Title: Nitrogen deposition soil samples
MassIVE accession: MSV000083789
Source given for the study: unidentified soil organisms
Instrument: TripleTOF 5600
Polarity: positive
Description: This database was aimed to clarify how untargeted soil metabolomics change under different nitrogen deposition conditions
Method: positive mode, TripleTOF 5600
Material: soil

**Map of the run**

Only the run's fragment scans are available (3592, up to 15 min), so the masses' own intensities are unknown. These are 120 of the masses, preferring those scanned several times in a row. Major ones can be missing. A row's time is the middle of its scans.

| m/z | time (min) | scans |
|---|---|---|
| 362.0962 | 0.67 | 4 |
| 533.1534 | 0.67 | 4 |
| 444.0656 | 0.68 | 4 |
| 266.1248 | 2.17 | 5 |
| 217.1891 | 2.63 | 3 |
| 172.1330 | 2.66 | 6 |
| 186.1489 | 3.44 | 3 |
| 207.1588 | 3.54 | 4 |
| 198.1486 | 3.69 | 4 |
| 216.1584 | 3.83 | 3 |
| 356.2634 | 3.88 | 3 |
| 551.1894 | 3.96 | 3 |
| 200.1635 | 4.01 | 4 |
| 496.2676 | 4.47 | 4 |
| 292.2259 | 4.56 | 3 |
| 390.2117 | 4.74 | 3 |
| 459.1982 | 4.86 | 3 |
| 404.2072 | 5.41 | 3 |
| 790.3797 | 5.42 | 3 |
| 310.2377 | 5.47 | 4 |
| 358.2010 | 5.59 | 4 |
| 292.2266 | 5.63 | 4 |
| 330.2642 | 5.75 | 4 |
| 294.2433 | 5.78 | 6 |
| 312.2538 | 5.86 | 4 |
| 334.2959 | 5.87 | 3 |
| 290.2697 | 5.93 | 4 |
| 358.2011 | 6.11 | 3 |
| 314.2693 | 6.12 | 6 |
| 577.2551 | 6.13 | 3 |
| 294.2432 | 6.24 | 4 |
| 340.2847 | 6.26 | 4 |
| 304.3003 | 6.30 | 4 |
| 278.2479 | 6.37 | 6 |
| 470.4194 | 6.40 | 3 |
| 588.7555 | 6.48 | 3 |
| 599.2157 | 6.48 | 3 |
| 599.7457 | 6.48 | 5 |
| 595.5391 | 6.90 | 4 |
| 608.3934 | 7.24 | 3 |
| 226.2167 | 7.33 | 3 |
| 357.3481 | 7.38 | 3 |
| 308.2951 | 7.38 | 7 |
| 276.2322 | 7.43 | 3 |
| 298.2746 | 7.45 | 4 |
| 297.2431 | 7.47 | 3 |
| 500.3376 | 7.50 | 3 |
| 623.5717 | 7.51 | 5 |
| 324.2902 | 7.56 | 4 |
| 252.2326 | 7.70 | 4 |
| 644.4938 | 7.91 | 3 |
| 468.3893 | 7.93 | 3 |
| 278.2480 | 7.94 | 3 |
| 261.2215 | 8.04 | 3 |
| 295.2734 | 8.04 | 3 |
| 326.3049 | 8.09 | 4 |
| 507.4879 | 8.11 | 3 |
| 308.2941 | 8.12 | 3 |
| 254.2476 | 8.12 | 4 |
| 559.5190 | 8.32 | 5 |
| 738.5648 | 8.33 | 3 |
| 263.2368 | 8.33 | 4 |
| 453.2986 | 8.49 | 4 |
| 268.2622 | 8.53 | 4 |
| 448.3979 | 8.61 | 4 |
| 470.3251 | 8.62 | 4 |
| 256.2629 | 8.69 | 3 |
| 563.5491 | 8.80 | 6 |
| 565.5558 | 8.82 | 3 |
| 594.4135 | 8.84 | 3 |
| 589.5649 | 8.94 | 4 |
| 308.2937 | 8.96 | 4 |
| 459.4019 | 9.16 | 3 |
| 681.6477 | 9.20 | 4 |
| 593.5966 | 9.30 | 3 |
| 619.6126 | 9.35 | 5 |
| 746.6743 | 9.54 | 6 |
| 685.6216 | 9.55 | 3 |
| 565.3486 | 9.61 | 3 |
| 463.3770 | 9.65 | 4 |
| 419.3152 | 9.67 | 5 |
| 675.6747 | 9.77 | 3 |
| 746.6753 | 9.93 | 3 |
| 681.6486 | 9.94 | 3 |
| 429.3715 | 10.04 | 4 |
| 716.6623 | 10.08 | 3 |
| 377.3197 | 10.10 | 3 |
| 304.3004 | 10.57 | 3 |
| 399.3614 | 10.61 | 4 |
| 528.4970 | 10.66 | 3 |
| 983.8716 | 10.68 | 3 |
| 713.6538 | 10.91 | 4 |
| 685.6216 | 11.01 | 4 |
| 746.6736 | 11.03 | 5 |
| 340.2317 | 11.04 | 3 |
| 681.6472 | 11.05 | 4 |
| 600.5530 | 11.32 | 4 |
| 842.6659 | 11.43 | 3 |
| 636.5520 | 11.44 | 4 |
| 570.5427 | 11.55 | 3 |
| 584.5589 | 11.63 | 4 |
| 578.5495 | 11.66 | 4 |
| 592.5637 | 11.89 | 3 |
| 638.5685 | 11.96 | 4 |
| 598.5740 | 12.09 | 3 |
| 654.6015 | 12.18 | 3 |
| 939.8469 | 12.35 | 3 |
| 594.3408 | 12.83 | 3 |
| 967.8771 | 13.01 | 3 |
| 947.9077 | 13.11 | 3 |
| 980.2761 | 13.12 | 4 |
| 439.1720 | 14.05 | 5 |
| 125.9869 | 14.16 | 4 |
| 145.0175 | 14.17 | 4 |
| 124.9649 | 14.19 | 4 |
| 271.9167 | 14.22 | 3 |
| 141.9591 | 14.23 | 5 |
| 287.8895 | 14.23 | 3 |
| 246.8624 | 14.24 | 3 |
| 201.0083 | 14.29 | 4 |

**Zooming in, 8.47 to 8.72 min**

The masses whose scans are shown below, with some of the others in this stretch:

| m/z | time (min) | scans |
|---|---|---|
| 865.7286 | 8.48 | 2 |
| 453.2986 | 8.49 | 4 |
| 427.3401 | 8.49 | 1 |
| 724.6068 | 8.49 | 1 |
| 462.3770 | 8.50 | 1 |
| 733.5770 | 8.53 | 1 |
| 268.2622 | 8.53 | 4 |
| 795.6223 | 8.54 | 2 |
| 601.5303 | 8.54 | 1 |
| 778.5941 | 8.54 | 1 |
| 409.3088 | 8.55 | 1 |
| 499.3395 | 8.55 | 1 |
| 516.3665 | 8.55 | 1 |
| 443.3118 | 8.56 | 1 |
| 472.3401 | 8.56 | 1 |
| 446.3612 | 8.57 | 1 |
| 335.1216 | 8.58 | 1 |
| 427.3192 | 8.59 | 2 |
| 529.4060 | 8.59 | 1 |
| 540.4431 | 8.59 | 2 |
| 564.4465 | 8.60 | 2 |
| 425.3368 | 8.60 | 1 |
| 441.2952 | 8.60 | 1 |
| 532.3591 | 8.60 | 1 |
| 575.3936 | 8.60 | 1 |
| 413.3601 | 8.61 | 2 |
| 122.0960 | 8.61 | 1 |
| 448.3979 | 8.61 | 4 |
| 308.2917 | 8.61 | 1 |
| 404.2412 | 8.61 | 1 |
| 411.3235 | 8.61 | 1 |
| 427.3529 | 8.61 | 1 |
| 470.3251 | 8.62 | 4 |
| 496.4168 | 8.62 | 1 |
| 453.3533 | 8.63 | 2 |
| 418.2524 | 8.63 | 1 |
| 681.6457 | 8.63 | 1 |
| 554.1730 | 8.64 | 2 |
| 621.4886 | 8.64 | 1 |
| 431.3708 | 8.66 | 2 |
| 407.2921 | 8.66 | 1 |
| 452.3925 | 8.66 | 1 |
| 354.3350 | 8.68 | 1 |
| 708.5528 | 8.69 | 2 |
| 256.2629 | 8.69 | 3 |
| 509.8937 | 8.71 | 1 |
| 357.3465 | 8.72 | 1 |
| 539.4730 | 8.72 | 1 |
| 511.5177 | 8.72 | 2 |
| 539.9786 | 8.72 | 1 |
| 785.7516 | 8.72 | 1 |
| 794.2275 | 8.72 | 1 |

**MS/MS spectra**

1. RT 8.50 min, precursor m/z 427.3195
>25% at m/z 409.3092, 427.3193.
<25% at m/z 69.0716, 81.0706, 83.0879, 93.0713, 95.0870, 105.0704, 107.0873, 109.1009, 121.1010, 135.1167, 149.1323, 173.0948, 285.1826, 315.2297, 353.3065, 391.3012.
Composition C28H43O3+; not identified further. Estimated probability 0.97. Class: Steroids and steroid derivatives.
Assigned peaks:
  81.0706 C6H9+
  93.0713 C7H9+
  95.0870 C7H11+
  105.0704 C8H9+
  109.1009 C8H13+
  121.1010 C9H13+
  135.1167 C10H15+
  149.1323 C11H17+
  173.0948 C12H13O+
  285.1826 C19H25O2+
  315.2297 C21H31O2+
  391.3012 C28H39O+
  409.3092 C28H41O2+
  427.3193 precursor

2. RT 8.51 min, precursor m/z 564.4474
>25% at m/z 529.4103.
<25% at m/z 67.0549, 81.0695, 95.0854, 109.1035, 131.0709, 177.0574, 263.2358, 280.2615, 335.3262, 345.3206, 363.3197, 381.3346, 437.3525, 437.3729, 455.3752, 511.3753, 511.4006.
Likely formula C30H58O8 ([M+NH4]+, ion C30H62NO8+). Estimated probability 0.94. Class: Glycerolipids.
Assigned peaks:
  455.3752 C27H51O5+
  511.4006 C30H55O6+
  529.4103 C30H57O7+
Structure candidates for C30H58O8 [M+NH4]+, most likely first:
  bis(2,3-dihydroxypropyl) tetracosanedioate, O=C(CCCCCCCCCCCCCCCCCCCCCCC(=O)OCC(O)CO)OCC(O)CO (49%)
  O=C(CCCCCCCCCCCCCCCCCCCCCCC(=O)OC(CO)CO)OC(CO)CO (in silico) (3%)
  not listed (48%)

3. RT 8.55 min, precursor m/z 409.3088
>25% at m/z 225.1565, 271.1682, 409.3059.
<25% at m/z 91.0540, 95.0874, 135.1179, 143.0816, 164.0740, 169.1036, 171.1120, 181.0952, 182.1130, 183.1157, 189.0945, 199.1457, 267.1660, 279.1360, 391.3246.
Composition C28H41O2+; not identified further. Another ion of the same compound would help confirm this.

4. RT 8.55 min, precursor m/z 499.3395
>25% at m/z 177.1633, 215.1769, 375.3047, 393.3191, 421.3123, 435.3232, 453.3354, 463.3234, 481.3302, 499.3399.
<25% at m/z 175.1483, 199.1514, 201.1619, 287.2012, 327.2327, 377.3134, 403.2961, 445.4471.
Best ion formula, uncertain: C31H47O5+. Estimated probability 0.82.
Assigned peaks:
  175.1483 C13H19+
  177.1633 C13H21+
  287.2012 C19H27O2+
  327.2327 C22H31O2+
  375.3047 C28H39+
  393.3191 C28H41O+
  403.2961 C29H39O+
  421.3123 C29H41O2+
  435.3232 C30H43O2+
  453.3354 C30H45O3+
  463.3234 C31H43O3+
  481.3302 C31H45O4+
  499.3399 precursor

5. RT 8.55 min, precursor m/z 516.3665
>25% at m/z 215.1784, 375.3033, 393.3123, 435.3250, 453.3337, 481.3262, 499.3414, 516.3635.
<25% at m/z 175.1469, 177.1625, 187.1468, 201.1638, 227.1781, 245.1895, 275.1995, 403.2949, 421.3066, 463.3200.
Best ion formula, uncertain: C31H50NO5+. A better scan would help confirm this. Estimated probability 0.81.
Assigned peaks:
  175.1469 C13H19+
  177.1625 C13H21+
  187.1468 C14H19+
  201.1638 C15H21+
  215.1784 C16H23+
  227.1781 C17H23+
  245.1895 C17H25O+
  275.1995 C18H27O2+
  375.3033 C28H39+
  393.3123 C28H41O+
  421.3066 C29H41O2+
  435.3250 C30H43O2+
  453.3337 C30H45O3+
  463.3200 C31H43O3+
  499.3414 C31H47O5+
  516.3635 precursor

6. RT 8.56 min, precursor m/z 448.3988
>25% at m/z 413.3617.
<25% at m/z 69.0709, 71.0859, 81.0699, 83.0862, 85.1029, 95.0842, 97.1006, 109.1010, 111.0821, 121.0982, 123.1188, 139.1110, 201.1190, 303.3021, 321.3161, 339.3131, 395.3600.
Tentatively the lipid MG 22:0;O (C25H50O5, [M+NH4]+). Estimated probability 0.66.
Assigned peaks:
  83.0862 C6H11+
  97.1006 C7H13+
  303.3021 C22H39+
  321.3161 C22H41O+
  413.3617 C25H49O4+

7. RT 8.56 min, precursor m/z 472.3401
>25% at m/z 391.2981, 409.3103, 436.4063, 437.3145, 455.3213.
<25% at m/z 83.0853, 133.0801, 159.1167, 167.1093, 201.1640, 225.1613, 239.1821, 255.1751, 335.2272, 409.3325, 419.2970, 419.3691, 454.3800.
Best ion formula, uncertain: C29H46NO4+.

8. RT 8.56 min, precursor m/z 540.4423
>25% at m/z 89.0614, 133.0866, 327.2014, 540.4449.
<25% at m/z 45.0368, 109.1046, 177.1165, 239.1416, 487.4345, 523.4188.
Tentatively CCCCCCCCCCCCCCOCCOCCOCCOCCOCCOCCOCCO or a related isomer (C28H58O8, [M+NH4]+). Estimated probability 0.60.
Assigned peaks:
  327.2014 C14H31O8+
  523.4188 C28H59O8+
  540.4449 precursor

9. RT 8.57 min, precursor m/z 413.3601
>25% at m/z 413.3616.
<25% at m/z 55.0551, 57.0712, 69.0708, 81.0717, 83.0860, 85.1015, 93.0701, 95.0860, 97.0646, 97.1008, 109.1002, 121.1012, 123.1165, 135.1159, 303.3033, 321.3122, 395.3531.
Appears at about the same time as scan 6, and together they fit one molecule, C25H50O5, as [M+NH4]+ there and [M+H-H2O]+ here. So this ion is probably C25H49O4+.
Assigned peaks:
  55.0551 C4H7+
  57.0712 C4H9+
  69.0708 C5H9+
  83.0860 C6H11+
  85.1015 C6H13+
  93.0701 C7H9+
  95.0860 C7H11+
  97.0646 C6H9O+
  97.1008 C7H13+
  109.1002 C8H13+
  121.1012 C9H13+
  123.1165 C9H15+
  135.1159 C10H15+
  303.3033 C22H39+
  395.3531 C25H47O3+
  413.3616 precursor

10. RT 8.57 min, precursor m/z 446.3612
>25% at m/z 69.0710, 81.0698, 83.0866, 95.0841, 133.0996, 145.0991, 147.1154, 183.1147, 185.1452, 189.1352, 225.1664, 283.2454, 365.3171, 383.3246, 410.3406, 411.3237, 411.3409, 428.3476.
Neutral losses: H2O + NH3 to 411.3237, 2 H2O to 410.3406. Fragments with one fitting formula: 83.0866 C6H11+, 81.0698 C6H9+, 69.0710 C5H9+.

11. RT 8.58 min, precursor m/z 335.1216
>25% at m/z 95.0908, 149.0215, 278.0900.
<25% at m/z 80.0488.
Best ion formula, uncertain: C19H20NaO4+. Another ion of the same compound would help confirm this. Estimated probability 0.64.
Assigned peaks:
  149.0215 C6H6NaO3+

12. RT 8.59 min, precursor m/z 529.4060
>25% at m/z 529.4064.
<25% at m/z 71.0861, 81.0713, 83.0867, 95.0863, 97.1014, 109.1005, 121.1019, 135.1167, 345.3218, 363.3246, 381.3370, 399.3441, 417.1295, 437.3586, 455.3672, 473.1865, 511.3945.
Elutes with scan 2, and the two masses fit one molecule, C30H58O8, as [M+NH4]+ there and [M+H-H2O]+ here. That would make the ion C30H57O7+.
Assigned peaks:
  71.0861 C5H11+
  81.0713 C6H9+
  83.0867 C6H11+
  95.0863 C7H11+
  97.1014 C7H13+
  109.1005 C8H13+
  121.1019 C9H13+
  135.1167 C10H15+
  363.3246 C24H43O2+
  381.3370 C24H45O3+
  399.3441 C24H47O4+
  437.3586 C27H49O4+
  529.4064 precursor

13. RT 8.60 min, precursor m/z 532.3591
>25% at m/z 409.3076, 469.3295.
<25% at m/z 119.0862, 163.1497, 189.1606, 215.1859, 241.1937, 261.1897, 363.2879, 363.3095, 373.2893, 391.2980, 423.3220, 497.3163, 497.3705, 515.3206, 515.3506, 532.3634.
Fragments with one fitting formula: 163.1497 C12H19+, 119.0862 C9H11+.

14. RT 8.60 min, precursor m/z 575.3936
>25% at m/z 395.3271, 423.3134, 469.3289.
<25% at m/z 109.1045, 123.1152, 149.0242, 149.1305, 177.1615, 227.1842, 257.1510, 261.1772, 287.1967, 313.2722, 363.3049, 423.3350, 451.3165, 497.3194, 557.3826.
Best ion formula, uncertain: C34H55O7+. Estimated probability 0.84.
Assigned peaks:
  149.0242 C8H5O3+
  313.2722 C19H37O3+
  363.3049 C27H39+
  423.3134 C25H43O5+
  423.3350 C22H47O7+
  469.3289 C30H45O4+
  557.3826 C34H53O6+

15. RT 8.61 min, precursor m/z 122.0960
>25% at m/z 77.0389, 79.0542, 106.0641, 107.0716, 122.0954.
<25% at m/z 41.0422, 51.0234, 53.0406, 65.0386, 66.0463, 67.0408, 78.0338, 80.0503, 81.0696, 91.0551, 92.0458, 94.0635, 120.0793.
Likely formula C8H11N ([M+H]+, ion C8H12N+). Estimated probability 0.99. Class: Pyridines and derivatives.
Assigned peaks:
  51.0234 C4H3+
  65.0386 C5H5+
  77.0389 C6H5+
  78.0338 C5H4N+
  79.0542 C6H7+
  80.0503 C5H6N+
  81.0696 C6H9+
  91.0551 C7H7+
  106.0641 C7H8N+
  122.0954 precursor
Structure candidates for C8H11N [M+H]+, most likely first:
  2,4,6-Trimethylpyridine, Cc1cc(C)nc(C)c1 (28%)
  2,3,6-trimethylpyridine, Cc1ccc(C)c(C)n1 (6%)
  2,3,5-Trimethylpyridine, Cc1cnc(C)c(C)c1 (4%)
  not listed (62%)

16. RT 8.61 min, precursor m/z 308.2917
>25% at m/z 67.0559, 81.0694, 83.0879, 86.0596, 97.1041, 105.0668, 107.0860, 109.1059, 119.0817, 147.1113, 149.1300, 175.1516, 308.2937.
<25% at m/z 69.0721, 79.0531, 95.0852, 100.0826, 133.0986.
Fragments with one fitting formula: 107.0860 C8H11+, 86.0596 C4H8NO+.

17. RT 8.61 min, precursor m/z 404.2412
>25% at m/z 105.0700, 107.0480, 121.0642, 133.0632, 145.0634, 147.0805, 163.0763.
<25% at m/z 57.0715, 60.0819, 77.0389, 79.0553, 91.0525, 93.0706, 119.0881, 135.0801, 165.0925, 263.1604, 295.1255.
Composition C23H34NO5+; not identified further. Estimated probability 0.98.
Assigned peaks:
  60.0819 C3H10N+
  77.0389 C6H5+
  79.0553 C6H7+
  93.0706 C7H9+
  105.0700 C8H9+
  107.0480 C7H7O+
  121.0642 C8H9O+
  135.0801 C9H11O+
  145.0634 C10H9O+
  147.0805 C10H11O+
  163.0763 C10H11O2+
  165.0925 C10H13O2+

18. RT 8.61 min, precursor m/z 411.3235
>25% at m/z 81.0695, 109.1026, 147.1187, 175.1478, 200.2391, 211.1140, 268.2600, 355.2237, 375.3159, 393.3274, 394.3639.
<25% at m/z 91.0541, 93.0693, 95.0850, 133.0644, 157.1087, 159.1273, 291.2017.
Fragments with one fitting formula: 109.1026 C8H13+.

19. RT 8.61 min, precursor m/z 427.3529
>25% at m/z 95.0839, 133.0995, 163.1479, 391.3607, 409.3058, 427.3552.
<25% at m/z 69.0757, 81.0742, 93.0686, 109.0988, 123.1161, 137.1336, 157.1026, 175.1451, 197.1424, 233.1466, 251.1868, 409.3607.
Fragments with one fitting formula: 137.1336 C10H17+.

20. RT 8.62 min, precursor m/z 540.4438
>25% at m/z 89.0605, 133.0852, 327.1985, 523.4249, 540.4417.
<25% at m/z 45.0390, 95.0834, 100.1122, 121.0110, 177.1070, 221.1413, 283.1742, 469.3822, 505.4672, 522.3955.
Likely formula C28H58O8 ([M+NH4]+, ion C28H62NO8+). Estimated probability 0.84.
Assigned peaks:
  283.1742 C12H27O7+
  327.1985 C14H31O8+
  523.4249 C28H59O8+
  540.4417 precursor
Structure candidates for C28H58O8 [M+NH4]+, most likely first:
  CCCCCCCCCCCCCCOCCOCCOCCOCCOCCOCCOCCO (26%)
  CCCCCCCCCCCCC(C)OCCOCCOCCOCCOCCOCCOCCO (in silico) (6%)
  not listed (68%)

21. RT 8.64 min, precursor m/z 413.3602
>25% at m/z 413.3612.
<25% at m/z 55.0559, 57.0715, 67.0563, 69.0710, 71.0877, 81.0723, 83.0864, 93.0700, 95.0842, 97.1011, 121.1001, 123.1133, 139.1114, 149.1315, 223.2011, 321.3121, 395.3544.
Appears at about the same time as scan 6, and together they fit one molecule, C25H50O5, as [M+NH4]+ there and [M+H-H2O]+ here. The ion is then C25H49O4+.
Assigned peaks:
  69.0710 C5H9+
  83.0864 C6H11+
  93.0700 C7H9+
  95.0842 C7H11+
  97.1011 C7H13+
  121.1001 C9H13+
  139.1114 C9H15O+
  149.1315 C11H17+
  395.3544 C25H47O3+
  413.3612 precursor

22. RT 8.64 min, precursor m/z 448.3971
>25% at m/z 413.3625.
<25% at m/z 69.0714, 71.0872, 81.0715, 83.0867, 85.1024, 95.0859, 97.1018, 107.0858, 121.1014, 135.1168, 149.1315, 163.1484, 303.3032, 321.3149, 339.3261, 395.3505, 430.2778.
Tentatively the lipid MG 22:0;O (C25H50O5, [M+NH4]+). Estimated probability 0.67.
Assigned peaks:
  69.0714 C5H9+
  83.0867 C6H11+
  95.0859 C7H11+
  97.1018 C7H13+
  135.1168 C10H15+
  303.3032 C22H39+
  321.3149 C22H41O+
  339.3261 C22H43O2+
  395.3505 C25H47O3+
  413.3625 C25H49O4+

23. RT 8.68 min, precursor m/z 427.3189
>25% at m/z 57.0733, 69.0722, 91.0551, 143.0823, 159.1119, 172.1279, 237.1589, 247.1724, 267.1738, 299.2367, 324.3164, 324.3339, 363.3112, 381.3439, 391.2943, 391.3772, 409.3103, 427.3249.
Best ion formula, uncertain: C28H43O3+.

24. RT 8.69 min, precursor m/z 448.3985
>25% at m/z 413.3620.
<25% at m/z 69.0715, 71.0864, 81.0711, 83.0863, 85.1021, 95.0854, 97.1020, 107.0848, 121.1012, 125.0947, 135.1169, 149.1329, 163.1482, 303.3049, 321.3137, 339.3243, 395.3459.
Tentatively the lipid MG 22:0;O (C25H50O5, [M+NH4]+). Estimated probability 0.67.
Assigned peaks:
  71.0864 C5H11+
  81.0711 C6H9+
  83.0863 C6H11+
  95.0854 C7H11+
  107.0848 C8H11+
  121.1012 C9H13+
  135.1169 C10H15+
  303.3049 C22H39+
  321.3137 C22H41O+
  339.3243 C22H43O2+
  413.3620 C25H49O4+

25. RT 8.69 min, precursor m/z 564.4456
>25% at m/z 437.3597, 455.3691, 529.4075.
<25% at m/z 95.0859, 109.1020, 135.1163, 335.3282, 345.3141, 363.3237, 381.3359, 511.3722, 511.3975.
Likely formula C30H58O8 ([M+NH4]+, ion C30H62NO8+). Estimated probability 1.00.
Assigned peaks:
  437.3597 C27H49O4+
  455.3691 C27H51O5+
  511.3975 C30H55O6+
  529.4075 C30H57O7+
Structure candidates for C30H58O8 [M+NH4]+, most likely first:
  bis(2,3-dihydroxypropyl) tetracosanedioate, O=C(CCCCCCCCCCCCCCCCCCCCCCC(=O)OCC(O)CO)OCC(O)CO (49%)
  O=C(CCCCCCCCCCCCCCCCCCCCCCC(=O)OC(CO)CO)OC(CO)CO (in silico) (3%)
  not listed (48%)

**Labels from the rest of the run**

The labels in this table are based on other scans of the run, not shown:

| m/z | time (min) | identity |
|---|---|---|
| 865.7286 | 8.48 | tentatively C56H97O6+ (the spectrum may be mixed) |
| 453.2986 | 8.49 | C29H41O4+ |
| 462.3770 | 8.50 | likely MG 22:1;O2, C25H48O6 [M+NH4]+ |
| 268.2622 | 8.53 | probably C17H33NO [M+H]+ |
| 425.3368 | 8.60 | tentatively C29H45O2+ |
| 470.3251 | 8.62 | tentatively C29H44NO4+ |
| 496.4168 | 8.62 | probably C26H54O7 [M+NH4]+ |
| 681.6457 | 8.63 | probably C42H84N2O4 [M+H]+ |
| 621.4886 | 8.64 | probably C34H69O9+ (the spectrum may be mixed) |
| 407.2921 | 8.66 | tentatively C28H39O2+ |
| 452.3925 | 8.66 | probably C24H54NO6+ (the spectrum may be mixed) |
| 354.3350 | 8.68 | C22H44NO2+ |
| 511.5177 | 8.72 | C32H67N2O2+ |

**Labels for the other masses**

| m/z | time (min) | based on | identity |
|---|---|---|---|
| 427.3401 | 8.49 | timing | probably [M+H-H2O]+ of the molecule that gives 462.3770 (likely MG 22:1;O2) |
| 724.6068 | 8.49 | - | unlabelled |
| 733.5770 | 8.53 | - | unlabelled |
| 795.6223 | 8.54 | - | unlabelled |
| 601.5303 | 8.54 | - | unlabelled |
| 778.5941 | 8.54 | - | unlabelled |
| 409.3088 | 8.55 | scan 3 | probably C28H41O2+ |
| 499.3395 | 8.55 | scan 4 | tentatively C31H47O5+ |
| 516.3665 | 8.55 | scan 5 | tentatively C31H50NO5+ |
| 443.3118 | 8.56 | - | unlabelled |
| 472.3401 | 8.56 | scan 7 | tentatively C29H46NO4+ |
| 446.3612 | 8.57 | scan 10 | unlabelled |
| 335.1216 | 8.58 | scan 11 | tentatively C19H20NaO4+ |
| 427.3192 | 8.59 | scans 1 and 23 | C28H43O3+ |
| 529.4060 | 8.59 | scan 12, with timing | probably [M+H-H2O]+ of the molecule that gives 564.4465 (C30H58O8) |
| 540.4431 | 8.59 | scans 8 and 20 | tentatively CCCCCCCCCCCCCCOCCOCCOCCOCCOCCOCCOCCO or an isomer, C28H58O8 [M+NH4]+, usually a lab contaminant |
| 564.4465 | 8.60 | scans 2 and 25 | probably C30H58O8 [M+NH4]+ |
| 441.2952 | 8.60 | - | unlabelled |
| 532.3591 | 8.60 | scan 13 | unlabelled |
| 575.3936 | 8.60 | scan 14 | tentatively C34H55O7+ |
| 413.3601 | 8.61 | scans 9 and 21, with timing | probably [M+H-H2O]+ of the molecule that gives 448.3979 (tentatively MG 22:0;O) |
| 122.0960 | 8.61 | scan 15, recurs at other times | probably C8H11N [M+H]+ (perhaps background, or a peak's tail) |
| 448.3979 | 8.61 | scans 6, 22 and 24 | tentatively MG 22:0;O, C25H50O5 [M+NH4]+ |
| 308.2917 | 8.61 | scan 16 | unlabelled |
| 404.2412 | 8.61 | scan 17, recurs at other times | C23H34NO5+ (perhaps background, or a peak's tail) |
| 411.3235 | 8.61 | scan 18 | unlabelled |
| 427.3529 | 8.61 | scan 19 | unlabelled |
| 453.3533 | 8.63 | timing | probably [M+Na]+ of the molecule that gives 448.3979 (tentatively MG 22:0;O) |
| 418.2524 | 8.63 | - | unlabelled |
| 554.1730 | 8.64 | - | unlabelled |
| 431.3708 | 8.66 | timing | probably [M+H]+ of the molecule that gives 448.3979 (tentatively MG 22:0;O) |
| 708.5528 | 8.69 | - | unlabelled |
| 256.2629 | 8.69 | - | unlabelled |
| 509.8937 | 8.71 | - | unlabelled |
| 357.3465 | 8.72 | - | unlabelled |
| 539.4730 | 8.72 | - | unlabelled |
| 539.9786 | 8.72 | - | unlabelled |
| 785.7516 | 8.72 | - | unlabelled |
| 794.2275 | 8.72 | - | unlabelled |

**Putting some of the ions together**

- At 8.50 min, 2 masses probably come from one molecule, likely MG 22:1;O2 (C25H48O6): 462.3770 [M+NH4]+ and 427.3401 [M+H-H2O]+.
- At 8.60 min, 2 masses probably come from one molecule, C30H58O8: 564.4465 [M+NH4]+ and 529.4060 [M+H-H2O]+.
- At 8.61 min, 4 masses probably come from one molecule, tentatively MG 22:0;O (C25H50O5): 448.3979 [M+NH4]+, 431.3708 [M+H]+, 453.3533 [M+Na]+ and 413.3601 [M+H-H2O]+.